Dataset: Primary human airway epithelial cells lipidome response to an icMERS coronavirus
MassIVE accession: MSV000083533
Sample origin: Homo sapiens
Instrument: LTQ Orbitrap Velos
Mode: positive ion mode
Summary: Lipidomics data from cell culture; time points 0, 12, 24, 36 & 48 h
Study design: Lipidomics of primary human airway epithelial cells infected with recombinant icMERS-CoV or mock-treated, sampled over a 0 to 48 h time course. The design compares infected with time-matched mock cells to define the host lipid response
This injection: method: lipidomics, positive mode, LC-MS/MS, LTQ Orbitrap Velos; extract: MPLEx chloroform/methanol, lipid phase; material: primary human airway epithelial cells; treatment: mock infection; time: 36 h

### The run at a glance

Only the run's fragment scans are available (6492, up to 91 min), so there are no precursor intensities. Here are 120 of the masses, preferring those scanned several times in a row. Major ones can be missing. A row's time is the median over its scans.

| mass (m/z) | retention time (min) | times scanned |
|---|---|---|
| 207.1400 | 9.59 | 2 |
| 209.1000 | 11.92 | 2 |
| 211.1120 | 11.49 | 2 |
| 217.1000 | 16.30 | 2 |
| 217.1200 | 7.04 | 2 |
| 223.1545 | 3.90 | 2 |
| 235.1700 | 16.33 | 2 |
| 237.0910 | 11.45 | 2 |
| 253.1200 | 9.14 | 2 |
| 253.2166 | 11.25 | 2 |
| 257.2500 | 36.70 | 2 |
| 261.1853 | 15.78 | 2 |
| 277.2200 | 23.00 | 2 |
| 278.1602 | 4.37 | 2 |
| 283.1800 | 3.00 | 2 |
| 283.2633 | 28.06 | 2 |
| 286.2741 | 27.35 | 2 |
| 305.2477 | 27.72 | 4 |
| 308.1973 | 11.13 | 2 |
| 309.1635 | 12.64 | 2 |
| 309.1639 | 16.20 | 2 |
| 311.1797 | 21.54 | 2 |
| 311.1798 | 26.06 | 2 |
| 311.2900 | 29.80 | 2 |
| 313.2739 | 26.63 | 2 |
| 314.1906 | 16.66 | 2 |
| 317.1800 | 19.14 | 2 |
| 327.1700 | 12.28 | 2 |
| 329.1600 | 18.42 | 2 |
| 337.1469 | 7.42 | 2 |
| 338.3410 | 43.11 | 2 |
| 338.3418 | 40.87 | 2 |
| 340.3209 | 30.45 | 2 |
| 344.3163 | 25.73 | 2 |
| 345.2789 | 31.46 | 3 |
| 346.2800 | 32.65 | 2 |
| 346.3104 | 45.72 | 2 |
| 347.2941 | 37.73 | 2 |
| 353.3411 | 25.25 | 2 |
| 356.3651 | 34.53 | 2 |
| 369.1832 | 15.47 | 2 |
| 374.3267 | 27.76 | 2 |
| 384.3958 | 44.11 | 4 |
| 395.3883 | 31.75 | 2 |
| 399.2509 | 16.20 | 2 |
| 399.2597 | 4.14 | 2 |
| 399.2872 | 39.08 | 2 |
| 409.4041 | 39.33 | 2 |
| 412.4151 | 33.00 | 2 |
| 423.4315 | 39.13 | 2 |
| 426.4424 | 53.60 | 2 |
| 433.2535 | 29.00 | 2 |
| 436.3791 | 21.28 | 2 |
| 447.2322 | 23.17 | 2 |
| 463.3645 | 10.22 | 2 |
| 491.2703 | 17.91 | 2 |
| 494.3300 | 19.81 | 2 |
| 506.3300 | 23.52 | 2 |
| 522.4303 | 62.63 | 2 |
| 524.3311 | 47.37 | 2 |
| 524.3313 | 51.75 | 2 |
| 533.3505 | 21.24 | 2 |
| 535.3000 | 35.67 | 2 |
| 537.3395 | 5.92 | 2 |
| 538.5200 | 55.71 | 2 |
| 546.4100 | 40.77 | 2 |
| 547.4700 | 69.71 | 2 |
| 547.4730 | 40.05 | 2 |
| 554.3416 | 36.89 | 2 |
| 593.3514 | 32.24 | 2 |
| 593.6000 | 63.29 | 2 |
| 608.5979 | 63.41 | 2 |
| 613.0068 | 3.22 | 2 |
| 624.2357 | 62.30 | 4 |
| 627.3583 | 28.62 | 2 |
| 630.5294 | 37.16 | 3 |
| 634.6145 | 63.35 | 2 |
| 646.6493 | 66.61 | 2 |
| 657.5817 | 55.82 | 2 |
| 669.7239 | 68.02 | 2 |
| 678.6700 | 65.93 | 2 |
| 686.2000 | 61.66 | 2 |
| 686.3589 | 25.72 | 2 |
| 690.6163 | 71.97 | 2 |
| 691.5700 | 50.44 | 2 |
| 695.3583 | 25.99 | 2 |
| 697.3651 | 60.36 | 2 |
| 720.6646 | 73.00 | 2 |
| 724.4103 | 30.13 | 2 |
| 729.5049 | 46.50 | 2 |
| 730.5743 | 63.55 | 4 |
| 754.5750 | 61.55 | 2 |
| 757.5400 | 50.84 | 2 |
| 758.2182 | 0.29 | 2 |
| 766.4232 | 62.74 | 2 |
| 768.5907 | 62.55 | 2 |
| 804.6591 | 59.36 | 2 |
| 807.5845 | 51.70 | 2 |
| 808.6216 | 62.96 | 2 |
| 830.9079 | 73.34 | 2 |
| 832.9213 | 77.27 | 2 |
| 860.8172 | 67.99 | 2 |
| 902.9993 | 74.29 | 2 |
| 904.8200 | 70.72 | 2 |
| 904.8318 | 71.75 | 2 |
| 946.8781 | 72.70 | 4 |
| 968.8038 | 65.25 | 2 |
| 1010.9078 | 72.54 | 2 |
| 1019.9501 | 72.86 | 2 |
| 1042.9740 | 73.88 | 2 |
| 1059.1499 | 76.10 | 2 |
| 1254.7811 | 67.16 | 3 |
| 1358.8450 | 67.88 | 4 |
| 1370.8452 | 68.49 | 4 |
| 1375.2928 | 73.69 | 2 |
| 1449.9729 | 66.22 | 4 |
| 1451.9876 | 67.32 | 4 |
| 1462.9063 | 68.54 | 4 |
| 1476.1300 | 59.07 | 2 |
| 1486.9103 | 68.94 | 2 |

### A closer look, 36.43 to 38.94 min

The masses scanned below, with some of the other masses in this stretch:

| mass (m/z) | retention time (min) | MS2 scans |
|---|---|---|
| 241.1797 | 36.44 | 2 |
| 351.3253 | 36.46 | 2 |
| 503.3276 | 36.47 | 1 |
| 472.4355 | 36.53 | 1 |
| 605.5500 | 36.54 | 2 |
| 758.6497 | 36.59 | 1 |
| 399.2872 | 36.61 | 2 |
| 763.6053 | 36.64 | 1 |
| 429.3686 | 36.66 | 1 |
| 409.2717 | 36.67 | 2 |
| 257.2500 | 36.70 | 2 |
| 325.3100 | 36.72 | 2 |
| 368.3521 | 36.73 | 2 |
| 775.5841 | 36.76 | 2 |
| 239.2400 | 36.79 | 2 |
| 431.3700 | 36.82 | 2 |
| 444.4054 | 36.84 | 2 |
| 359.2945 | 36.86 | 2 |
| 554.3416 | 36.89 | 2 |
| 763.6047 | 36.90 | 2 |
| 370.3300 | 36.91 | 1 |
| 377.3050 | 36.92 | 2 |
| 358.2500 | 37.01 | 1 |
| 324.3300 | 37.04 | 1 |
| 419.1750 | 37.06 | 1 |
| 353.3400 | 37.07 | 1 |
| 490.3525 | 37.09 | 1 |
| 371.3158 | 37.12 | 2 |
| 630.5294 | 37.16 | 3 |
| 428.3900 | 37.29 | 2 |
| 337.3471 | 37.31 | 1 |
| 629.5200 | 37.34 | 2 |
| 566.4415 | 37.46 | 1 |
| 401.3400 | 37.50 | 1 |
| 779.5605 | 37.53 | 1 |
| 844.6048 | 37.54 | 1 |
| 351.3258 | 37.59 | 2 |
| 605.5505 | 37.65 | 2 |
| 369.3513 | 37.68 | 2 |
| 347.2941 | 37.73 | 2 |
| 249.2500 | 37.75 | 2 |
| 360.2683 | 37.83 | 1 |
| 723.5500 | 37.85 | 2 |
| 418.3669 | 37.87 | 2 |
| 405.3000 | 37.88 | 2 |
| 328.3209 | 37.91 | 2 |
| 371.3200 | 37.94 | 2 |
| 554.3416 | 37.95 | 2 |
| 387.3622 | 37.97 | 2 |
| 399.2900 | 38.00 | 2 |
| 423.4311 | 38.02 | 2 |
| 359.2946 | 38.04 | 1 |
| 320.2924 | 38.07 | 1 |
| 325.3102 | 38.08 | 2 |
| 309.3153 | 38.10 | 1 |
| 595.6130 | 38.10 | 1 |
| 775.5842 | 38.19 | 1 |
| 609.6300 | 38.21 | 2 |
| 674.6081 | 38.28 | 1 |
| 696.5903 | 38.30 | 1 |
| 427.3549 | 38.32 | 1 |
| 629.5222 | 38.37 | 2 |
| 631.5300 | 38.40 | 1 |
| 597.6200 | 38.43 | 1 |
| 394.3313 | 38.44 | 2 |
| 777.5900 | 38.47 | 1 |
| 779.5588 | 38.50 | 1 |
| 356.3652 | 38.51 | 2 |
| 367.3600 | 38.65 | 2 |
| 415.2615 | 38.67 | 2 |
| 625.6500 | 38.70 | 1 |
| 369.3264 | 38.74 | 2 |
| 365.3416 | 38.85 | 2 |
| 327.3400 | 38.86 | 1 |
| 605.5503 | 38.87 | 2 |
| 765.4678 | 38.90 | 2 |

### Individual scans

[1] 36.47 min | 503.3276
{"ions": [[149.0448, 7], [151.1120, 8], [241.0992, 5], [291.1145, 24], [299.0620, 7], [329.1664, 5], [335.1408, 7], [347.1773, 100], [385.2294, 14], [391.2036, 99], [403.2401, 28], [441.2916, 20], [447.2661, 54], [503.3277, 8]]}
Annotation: C30H48O4P+; most likely C30H47O4P as [M+H]+. No structure assigned. (p = 0.96). Likely class: Benzene and substituted derivatives.
Ranked candidates for C30H47O4P [M+H]+: 0.42 bis(2,4-ditert-butylphenyl) 2-hydroxyethyl phosphite, CC(C)(C)c1ccc(OP(OCCO)Oc2ccc(C(C)(C)C)cc2C(C)(C)C)c(C(C)(C)C)c1 | 0.58 other
Peaks: 151.1120 C10H15O+ | 241.0992 C12H18O3P+ | 291.1145 C16H20O3P+ | 335.1408 C18H24O4P+ | 347.1773 C20H28O3P+ | 391.2036 C22H32O4P+ | 403.2401 C24H36O3P+ | 447.2661 C26H40O4P+ | 503.3277 C30H48O4P+ precursor

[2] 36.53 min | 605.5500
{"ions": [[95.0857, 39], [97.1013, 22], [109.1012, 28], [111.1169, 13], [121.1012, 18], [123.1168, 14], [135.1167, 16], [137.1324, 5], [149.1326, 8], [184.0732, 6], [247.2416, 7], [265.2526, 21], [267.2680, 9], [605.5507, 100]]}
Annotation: C39H73O4+; most likely C39H74O5 as [M+H-H2O]+. No structure assigned. (p = 0.94). Likely class: Glycerolipids.
Peaks: 95.0857 C7H11+ | 97.1013 C7H13+ | 109.1012 C8H13+ | 111.1169 C8H15+ | 121.1012 C9H13+ | 123.1168 C9H15+ | 135.1167 C10H15+ | 137.1324 C10H17+ | 149.1326 C11H17+ | 247.2416 C18H31+ | 265.2526 C18H33O+ | 267.2680 C18H35O+ | 605.5507 C39H73O4+ precursor

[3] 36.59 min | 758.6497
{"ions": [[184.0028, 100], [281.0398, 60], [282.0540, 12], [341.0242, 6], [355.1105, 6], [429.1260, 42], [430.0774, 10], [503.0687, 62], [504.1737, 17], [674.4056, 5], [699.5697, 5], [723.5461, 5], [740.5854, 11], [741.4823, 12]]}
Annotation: Ion formula probably C44H88NO8+.

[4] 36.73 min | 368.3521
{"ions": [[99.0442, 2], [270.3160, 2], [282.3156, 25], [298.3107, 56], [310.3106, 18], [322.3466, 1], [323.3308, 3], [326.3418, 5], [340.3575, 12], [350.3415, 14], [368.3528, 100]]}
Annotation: Ion formula C23H46NO2+; adduct and structure open. (p = 0.99).
Peaks: 282.3156 C19H40N+ | 298.3107 C19H40NO+ | 310.3106 C20H40NO+ | 323.3308 C22H43O+ | 326.3418 C21H44NO+ | 340.3575 C22H46NO+ | 350.3415 C23H44NO+ | 368.3528 C23H46NO2+ precursor

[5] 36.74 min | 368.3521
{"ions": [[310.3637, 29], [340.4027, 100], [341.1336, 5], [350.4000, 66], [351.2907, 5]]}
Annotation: Ion formula probably C23H46NO2+. Some main peaks are unassigned, so the spectrum may be mixed.

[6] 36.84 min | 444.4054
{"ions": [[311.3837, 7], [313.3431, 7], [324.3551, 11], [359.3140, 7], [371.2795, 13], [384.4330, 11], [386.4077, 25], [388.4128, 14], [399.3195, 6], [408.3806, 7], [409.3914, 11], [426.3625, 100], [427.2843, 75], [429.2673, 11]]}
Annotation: Ion formula probably C26H54NO4+. A better scan would help confirm this. Some main peaks are unassigned, so the spectrum may be mixed.

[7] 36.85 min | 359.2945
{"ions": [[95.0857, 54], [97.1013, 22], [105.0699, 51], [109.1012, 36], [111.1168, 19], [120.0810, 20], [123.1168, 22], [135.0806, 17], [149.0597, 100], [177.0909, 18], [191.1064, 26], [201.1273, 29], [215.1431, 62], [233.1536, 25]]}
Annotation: Level 4: C24H39O2+.
Peaks: 95.0857 C7H11+ | 97.1013 C7H13+ | 105.0699 C8H9+ | 109.1012 C8H13+ | 111.1168 C8H15+ | 123.1168 C9H15+ | 135.0806 C9H11O+ | 149.0597 C9H9O2+ | 177.0909 C11H13O2+ | 191.1064 C12H15O2+ | 201.1273 C14H17O+ | 215.1431 C15H19O+ | 233.1536 C15H21O2+

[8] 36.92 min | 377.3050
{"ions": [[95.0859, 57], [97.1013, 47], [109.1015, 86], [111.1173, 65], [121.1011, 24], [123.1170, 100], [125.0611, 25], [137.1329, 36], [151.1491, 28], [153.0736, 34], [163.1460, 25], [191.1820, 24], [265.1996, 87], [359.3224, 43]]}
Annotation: Ion formula C24H41O3+; adduct and structure open. (p = 0.96).
Peaks: 95.0859 C7H11+ | 97.1013 C7H13+ | 109.1015 C8H13+ | 111.1173 C8H15+ | 121.1011 C9H13+ | 123.1170 C9H15+ | 137.1329 C10H17+ | 151.1491 C11H19+

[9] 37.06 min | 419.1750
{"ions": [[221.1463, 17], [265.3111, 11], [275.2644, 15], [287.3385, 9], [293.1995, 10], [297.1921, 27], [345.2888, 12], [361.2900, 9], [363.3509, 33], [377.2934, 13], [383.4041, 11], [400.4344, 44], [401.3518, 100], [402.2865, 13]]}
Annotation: Ion formula C28H23N2O2+; adduct and structure open. A better scan would help confirm this.

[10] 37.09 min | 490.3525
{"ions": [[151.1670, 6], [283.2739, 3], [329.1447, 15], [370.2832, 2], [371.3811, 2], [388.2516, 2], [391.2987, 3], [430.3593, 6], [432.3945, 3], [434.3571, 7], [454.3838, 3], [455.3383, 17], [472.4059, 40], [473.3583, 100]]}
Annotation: Ion formula probably C29H48NO5+. Some main peaks are unassigned, so the spectrum may be mixed.

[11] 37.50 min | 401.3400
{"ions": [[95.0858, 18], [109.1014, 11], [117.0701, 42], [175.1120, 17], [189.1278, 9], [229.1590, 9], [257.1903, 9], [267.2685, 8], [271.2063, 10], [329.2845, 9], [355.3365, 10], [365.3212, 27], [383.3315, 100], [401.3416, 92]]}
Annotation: Ion formula probably C27H45O2+. (p = 0.88). Likely class: Steroids and steroid derivatives.
Peaks: 95.0858 C7H11+ | 109.1014 C8H13+ | 117.0701 C9H9+ | 175.1120 C12H15O+ | 189.1278 C13H17O+ | 229.1590 C16H21O+ | 257.1903 C18H25O+ | 267.2685 C18H35O+ | 271.2063 C19H27O+ | 329.2845 C23H37O+ | 355.3365 C26H43+ | 365.3212 C27H41+ | 383.3315 C27H43O+ | 401.3416 C27H45O2+ precursor

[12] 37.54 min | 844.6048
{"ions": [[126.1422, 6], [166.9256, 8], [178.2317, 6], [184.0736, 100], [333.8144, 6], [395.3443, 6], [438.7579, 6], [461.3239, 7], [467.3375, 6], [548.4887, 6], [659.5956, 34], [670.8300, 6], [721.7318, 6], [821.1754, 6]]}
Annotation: phosphatidylserine; PS 40:2; C46H86NO10P; [M+H]+. Sum composition; the individual chains are not resolved.
Peaks: 467.3375 C27H47O6+ | 548.4887 C31H66NO6+ | 659.5956 C43H79O4+

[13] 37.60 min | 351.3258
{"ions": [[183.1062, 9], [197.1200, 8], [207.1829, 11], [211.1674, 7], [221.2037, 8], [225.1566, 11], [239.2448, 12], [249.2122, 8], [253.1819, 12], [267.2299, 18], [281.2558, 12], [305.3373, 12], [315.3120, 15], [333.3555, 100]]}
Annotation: Ion formula C23H43O2+; adduct and structure open. A better scan would help confirm this. Some main peaks are unassigned, so the spectrum may be mixed.

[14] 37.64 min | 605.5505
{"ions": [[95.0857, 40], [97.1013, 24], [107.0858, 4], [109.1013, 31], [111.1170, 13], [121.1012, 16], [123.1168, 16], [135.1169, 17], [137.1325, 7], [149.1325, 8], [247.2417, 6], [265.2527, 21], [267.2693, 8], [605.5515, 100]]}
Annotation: C39H73O4+; most likely C39H74O5 as [M+H-H2O]+. No structure assigned. (p = 0.95). Likely class: Glycerolipids.
Peaks: 95.0857 C7H11+ | 97.1013 C7H13+ | 107.0858 C8H11+ | 109.1013 C8H13+ | 111.1170 C8H15+ | 121.1012 C9H13+ | 123.1168 C9H15+ | 135.1169 C10H15+ | 137.1325 C10H17+ | 149.1325 C11H17+ | 247.2417 C18H31+ | 265.2527 C18H33O+ | 267.2693 C18H35O+ | 605.5515 C39H73O4+ precursor

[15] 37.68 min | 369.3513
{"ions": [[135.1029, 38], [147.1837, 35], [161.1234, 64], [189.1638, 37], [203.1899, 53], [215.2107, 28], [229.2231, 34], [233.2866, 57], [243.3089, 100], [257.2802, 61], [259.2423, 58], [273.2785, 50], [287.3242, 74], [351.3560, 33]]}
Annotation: Ion formula C27H45+; adduct and structure open. A better scan would help confirm this. Some main peaks are unassigned, so the spectrum may be mixed.

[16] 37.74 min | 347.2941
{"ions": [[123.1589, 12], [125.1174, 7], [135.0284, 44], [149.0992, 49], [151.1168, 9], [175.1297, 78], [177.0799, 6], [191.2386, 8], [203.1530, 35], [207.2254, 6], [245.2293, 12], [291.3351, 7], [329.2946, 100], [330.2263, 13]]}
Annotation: Ion formula C23H39O2+; adduct and structure open. A better scan would help confirm this. Some main peaks are unassigned, so the spectrum may be mixed.

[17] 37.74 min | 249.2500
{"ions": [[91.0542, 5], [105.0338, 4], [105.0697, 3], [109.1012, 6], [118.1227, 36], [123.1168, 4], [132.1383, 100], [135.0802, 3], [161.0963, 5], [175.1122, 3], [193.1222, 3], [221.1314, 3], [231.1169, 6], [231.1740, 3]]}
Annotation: Unknown.

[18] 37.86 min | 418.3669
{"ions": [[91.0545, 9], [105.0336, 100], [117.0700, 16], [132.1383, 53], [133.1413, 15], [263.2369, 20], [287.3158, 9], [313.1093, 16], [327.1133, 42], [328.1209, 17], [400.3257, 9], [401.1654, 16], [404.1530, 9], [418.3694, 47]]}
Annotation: Ion formula probably C27H48NO2+. A better scan would help confirm this. (p = 0.78).
Ranked candidates for C27H44O2 [M+NH4]+: 0.15 alfacalcidol, C=C1C(=CC=C2CCCC3(C)C2CCC3C(C)CCCC(C)C)CC(O)CC1O | 0.04 Calcidiol, C=C1CCC(O)CC1=CC=C1CCCC2(C)C1CCC2C(C)CCCC(C)(C)O | 0.81 other
Peaks: 91.0545 C7H7+ | 105.0336 C7H5O+ | 117.0700 C9H9+ | 132.1383 C7H18NO+ | 263.2369 C18H31O+ | 418.3694 C27H48NO2+ precursor

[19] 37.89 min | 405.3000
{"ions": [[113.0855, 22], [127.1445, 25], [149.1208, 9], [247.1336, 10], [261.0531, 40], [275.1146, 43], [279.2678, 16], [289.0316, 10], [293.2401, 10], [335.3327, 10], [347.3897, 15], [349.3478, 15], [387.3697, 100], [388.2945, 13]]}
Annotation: Ion formula C25H41O4+; adduct and structure open. A better scan would help confirm this. Some main peaks are unassigned, so the spectrum may be mixed.

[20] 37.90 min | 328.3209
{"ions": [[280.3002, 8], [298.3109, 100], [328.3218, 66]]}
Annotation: C20H42NO2+; most likely C20H41NO2 as [M+H]+. No structure assigned. (p = 0.90).
Ranked candidates for C20H41NO2 [M+H]+: 0.24 NAE 18:0, CCCCCCCCCCCCCCCCCC(=O)NCCO | 0.03 N,N-Dimethylsphingosine, CCCCCCCCCCCCCC=CC(O)C(CO)N(C)C | 0.73 other
Peaks: 280.3002 C19H38N+ | 298.3109 C19H40NO+ | 328.3218 C20H42NO2+ precursor

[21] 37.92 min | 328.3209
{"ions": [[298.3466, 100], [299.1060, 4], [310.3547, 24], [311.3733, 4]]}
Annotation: Ion formula C20H42NO2+; adduct and structure open. Some main peaks are unassigned, so the spectrum may be mixed.

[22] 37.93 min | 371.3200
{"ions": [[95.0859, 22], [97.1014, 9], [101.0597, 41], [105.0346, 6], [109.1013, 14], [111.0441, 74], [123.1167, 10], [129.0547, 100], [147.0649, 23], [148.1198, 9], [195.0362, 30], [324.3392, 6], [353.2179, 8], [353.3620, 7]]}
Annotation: Fragments with one fitting formula: 129.0547 C6H9O3+, 123.1167 C9H15+, 111.0441 C6H7O2+, 109.1013 C8H13+, 101.0597 C5H9O2+, 97.1014 C7H13+, 95.0859 C7H11+.

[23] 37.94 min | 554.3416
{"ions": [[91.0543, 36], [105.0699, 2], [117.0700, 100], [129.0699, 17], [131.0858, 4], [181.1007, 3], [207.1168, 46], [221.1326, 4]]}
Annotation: Candidate ion formulas, none certain: C40H44NO+ 0.61. The first would be C40H43NO as [M+H]+. Assuming C40H44NO+: fragment formulas: 221.1326 C17H17+, 207.1168 C16H15+, 131.0858 C10H11+, 129.0699 C10H9+, 117.0700 C9H9+, 91.0543 C7H7+.

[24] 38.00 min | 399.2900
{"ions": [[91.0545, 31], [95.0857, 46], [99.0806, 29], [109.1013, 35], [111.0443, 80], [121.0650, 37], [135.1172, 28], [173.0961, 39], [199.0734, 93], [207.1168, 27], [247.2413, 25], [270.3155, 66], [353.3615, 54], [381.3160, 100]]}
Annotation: Fragments with one fitting formula: 135.1172 C10H15+, 121.0650 C8H9O+, 111.0443 C6H7O2+, 109.1013 C8H13+, 99.0806 C6H11O+, 95.0857 C7H11+, 91.0545 C7H7+.

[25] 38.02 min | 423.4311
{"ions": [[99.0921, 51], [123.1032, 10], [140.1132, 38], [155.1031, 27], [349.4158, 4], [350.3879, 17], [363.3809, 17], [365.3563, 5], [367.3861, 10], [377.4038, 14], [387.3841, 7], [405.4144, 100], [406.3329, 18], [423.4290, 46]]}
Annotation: Ion formula probably C27H55N2O+. A better scan would help confirm this.

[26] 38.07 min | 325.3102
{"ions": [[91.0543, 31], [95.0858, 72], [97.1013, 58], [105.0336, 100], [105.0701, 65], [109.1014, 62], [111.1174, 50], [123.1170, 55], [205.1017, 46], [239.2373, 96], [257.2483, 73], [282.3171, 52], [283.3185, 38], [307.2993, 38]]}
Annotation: Ion formula C21H41O2+; adduct and structure open. (p = 0.93).
Peaks: 91.0543 C7H7+ | 95.0858 C7H11+ | 97.1013 C7H13+ | 105.0701 C8H9+ | 109.1014 C8H13+ | 111.1174 C8H15+ | 123.1170 C9H15+ | 239.2373 C16H31O+ | 257.2483 C16H33O2+ | 307.2993 C21H39O+

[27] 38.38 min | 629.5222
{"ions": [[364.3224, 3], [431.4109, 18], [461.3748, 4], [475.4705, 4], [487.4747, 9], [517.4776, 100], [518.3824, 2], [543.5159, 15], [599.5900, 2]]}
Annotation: Candidate ion formulas, none certain: C39H69N2O4+ 0.11.

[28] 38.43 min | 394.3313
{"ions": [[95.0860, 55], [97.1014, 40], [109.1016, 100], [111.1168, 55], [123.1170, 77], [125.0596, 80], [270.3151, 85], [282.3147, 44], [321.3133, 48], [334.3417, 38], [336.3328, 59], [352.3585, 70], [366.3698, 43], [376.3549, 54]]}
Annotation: Ion formula C24H44NO3+; adduct and structure open. (p = 0.98).
Peaks: 95.0860 C7H11+ | 97.1014 C7H13+ | 109.1016 C8H13+ | 111.1168 C8H15+ | 123.1170 C9H15+ | 125.0596 C7H9O2+ | 270.3151 C18H40N+ | 282.3147 C19H40N+

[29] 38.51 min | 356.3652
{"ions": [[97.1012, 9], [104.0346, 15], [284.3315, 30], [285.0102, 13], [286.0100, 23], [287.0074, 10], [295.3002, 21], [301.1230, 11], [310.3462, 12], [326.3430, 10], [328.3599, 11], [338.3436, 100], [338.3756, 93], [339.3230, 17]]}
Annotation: Fragments with one fitting formula: 104.0346 C3H6NO3+, 97.1012 C7H13+.

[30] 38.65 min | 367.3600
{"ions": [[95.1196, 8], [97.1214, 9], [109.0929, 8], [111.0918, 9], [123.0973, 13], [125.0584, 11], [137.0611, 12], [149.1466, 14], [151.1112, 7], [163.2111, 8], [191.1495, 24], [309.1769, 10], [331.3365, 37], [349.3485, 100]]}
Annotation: Fragments with one fitting formula: 111.0918 C6H11N2+.

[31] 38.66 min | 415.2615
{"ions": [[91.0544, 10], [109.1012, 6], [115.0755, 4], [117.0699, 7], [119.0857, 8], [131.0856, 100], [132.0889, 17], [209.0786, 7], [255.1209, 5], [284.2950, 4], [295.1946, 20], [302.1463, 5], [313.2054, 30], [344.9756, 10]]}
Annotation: Fragments with one fitting formula: 131.0856 C10H11+, 119.0857 C9H11+, 117.0699 C9H9+, 109.1012 C8H13+, 91.0544 C7H7+.

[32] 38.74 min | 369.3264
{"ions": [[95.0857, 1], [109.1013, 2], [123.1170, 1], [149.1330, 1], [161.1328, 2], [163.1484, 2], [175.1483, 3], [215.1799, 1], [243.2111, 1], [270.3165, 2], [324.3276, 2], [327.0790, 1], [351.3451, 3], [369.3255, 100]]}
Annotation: Fragments with one fitting formula: 163.1484 C12H19+, 161.1328 C12H17+, 149.1330 C11H17+, 123.1170 C9H15+, 109.1013 C8H13+, 95.0857 C7H11+.

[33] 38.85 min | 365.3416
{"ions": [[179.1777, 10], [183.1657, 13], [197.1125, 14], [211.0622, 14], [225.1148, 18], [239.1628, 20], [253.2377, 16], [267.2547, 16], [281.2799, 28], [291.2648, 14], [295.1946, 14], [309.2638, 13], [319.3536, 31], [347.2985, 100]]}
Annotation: Ion formula C24H45O2+; adduct and structure open. A better scan would help confirm this. Some main peaks are unassigned, so the spectrum may be mixed.

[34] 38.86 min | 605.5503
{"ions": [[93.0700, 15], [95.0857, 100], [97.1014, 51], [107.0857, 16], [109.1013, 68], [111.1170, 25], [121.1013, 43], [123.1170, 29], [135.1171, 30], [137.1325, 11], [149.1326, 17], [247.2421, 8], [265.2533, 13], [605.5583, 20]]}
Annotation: C39H73O4+; most likely C39H74O5 as [M+H-H2O]+. No structure assigned. (p = 0.93). Likely class: Glycerolipids.
Peaks: 93.0700 C7H9+ | 95.0857 C7H11+ | 97.1014 C7H13+ | 107.0857 C8H11+ | 109.1013 C8H13+ | 111.1170 C8H15+ | 121.1013 C9H13+ | 123.1170 C9H15+ | 135.1171 C10H15+ | 137.1325 C10H17+ | 149.1326 C11H17+ | 247.2421 C18H31+ | 265.2533 C18H33O+ | 605.5583 C39H73O4+ precursor

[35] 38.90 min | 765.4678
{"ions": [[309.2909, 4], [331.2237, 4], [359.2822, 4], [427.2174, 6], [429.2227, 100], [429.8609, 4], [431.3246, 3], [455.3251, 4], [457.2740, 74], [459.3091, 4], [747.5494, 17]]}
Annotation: Ion formula C40H71NaO10P+; adduct and structure open. A better scan would help confirm this.

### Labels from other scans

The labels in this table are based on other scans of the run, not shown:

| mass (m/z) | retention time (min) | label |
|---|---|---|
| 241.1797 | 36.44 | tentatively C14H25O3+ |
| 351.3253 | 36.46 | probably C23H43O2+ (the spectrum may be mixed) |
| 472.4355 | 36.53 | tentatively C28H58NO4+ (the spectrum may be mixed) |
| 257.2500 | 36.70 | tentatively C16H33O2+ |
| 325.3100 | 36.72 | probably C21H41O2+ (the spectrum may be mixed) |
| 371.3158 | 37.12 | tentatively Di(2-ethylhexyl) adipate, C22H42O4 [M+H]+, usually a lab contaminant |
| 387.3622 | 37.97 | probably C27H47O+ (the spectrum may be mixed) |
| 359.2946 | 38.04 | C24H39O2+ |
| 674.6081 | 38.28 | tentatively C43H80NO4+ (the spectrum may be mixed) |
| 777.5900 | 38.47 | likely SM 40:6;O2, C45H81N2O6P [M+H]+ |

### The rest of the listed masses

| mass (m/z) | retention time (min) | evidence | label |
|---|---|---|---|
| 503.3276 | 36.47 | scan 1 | probably C30H47O4P [M+H]+ |
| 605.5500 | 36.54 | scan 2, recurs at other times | probably C39H74O5 [M+H-H2O]+ (perhaps background, or a peak's tail) |
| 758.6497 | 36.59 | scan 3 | tentatively C44H88NO8+ |
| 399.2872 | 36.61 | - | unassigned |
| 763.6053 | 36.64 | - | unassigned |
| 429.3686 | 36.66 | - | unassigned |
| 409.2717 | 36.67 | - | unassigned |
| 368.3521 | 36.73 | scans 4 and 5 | C23H46NO2+ |
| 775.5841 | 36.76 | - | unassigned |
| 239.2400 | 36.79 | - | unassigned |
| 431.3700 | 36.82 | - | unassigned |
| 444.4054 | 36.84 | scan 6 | tentatively C26H54NO4+ (the spectrum may be mixed) |
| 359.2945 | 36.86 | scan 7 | C24H39O2+ |
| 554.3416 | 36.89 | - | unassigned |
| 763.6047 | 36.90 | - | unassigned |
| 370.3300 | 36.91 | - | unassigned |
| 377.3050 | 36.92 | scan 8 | C24H41O3+ |
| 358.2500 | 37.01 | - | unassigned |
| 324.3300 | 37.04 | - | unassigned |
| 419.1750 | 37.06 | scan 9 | probably C28H23N2O2+ |
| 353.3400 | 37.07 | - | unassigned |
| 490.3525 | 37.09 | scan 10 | tentatively C29H48NO5+ (the spectrum may be mixed) |
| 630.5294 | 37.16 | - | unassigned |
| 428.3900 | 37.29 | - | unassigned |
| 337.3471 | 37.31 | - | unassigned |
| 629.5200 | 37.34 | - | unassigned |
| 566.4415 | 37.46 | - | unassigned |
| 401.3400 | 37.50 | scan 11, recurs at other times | tentatively C27H45O2+ (perhaps background, or a peak's tail) |
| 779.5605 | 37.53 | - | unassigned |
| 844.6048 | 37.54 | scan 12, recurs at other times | PS 40:2, C46H86NO10P [M+H]+ (perhaps background, or a peak's tail) |
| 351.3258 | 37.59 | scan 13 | probably C23H43O2+ (the spectrum may be mixed) |
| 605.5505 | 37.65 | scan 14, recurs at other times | probably C39H74O5 [M+H-H2O]+ (perhaps background, or a peak's tail) |
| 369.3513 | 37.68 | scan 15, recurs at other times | probably C27H45+ (the spectrum may be mixed) (perhaps background, or a peak's tail) |
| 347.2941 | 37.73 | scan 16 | probably C23H39O2+ (the spectrum may be mixed) |
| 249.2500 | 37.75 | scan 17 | unassigned |
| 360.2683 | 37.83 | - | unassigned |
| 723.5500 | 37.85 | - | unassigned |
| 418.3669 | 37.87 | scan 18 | tentatively C27H48NO2+ |
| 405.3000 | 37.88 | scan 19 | probably C25H41O4+ (the spectrum may be mixed) |
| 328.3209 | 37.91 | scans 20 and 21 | probably C20H41NO2 [M+H]+ |
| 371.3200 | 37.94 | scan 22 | unassigned |
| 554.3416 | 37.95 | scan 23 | unassigned |
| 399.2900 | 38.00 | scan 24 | unassigned |
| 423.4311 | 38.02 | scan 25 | tentatively C27H55N2O+ |
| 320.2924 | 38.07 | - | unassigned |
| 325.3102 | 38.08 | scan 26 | C21H41O2+ |
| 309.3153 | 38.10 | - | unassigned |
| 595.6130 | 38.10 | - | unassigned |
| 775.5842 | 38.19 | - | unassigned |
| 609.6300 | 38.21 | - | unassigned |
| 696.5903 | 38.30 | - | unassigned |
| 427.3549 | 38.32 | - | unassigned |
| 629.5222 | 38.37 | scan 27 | unassigned |
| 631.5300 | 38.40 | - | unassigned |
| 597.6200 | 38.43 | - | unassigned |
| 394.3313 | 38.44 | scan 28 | C24H44NO3+ |
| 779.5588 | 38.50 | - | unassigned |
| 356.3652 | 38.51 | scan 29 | unassigned |
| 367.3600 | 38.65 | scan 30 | unassigned |
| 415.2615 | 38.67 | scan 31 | unassigned |
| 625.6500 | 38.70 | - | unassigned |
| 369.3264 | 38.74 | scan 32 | unassigned |
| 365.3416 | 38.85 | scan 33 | probably C24H45O2+ (the spectrum may be mixed) |
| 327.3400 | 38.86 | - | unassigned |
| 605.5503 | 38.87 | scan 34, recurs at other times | probably C39H74O5 [M+H-H2O]+ (perhaps background, or a peak's tail) |
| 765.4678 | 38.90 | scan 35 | probably C40H71NaO10P+ |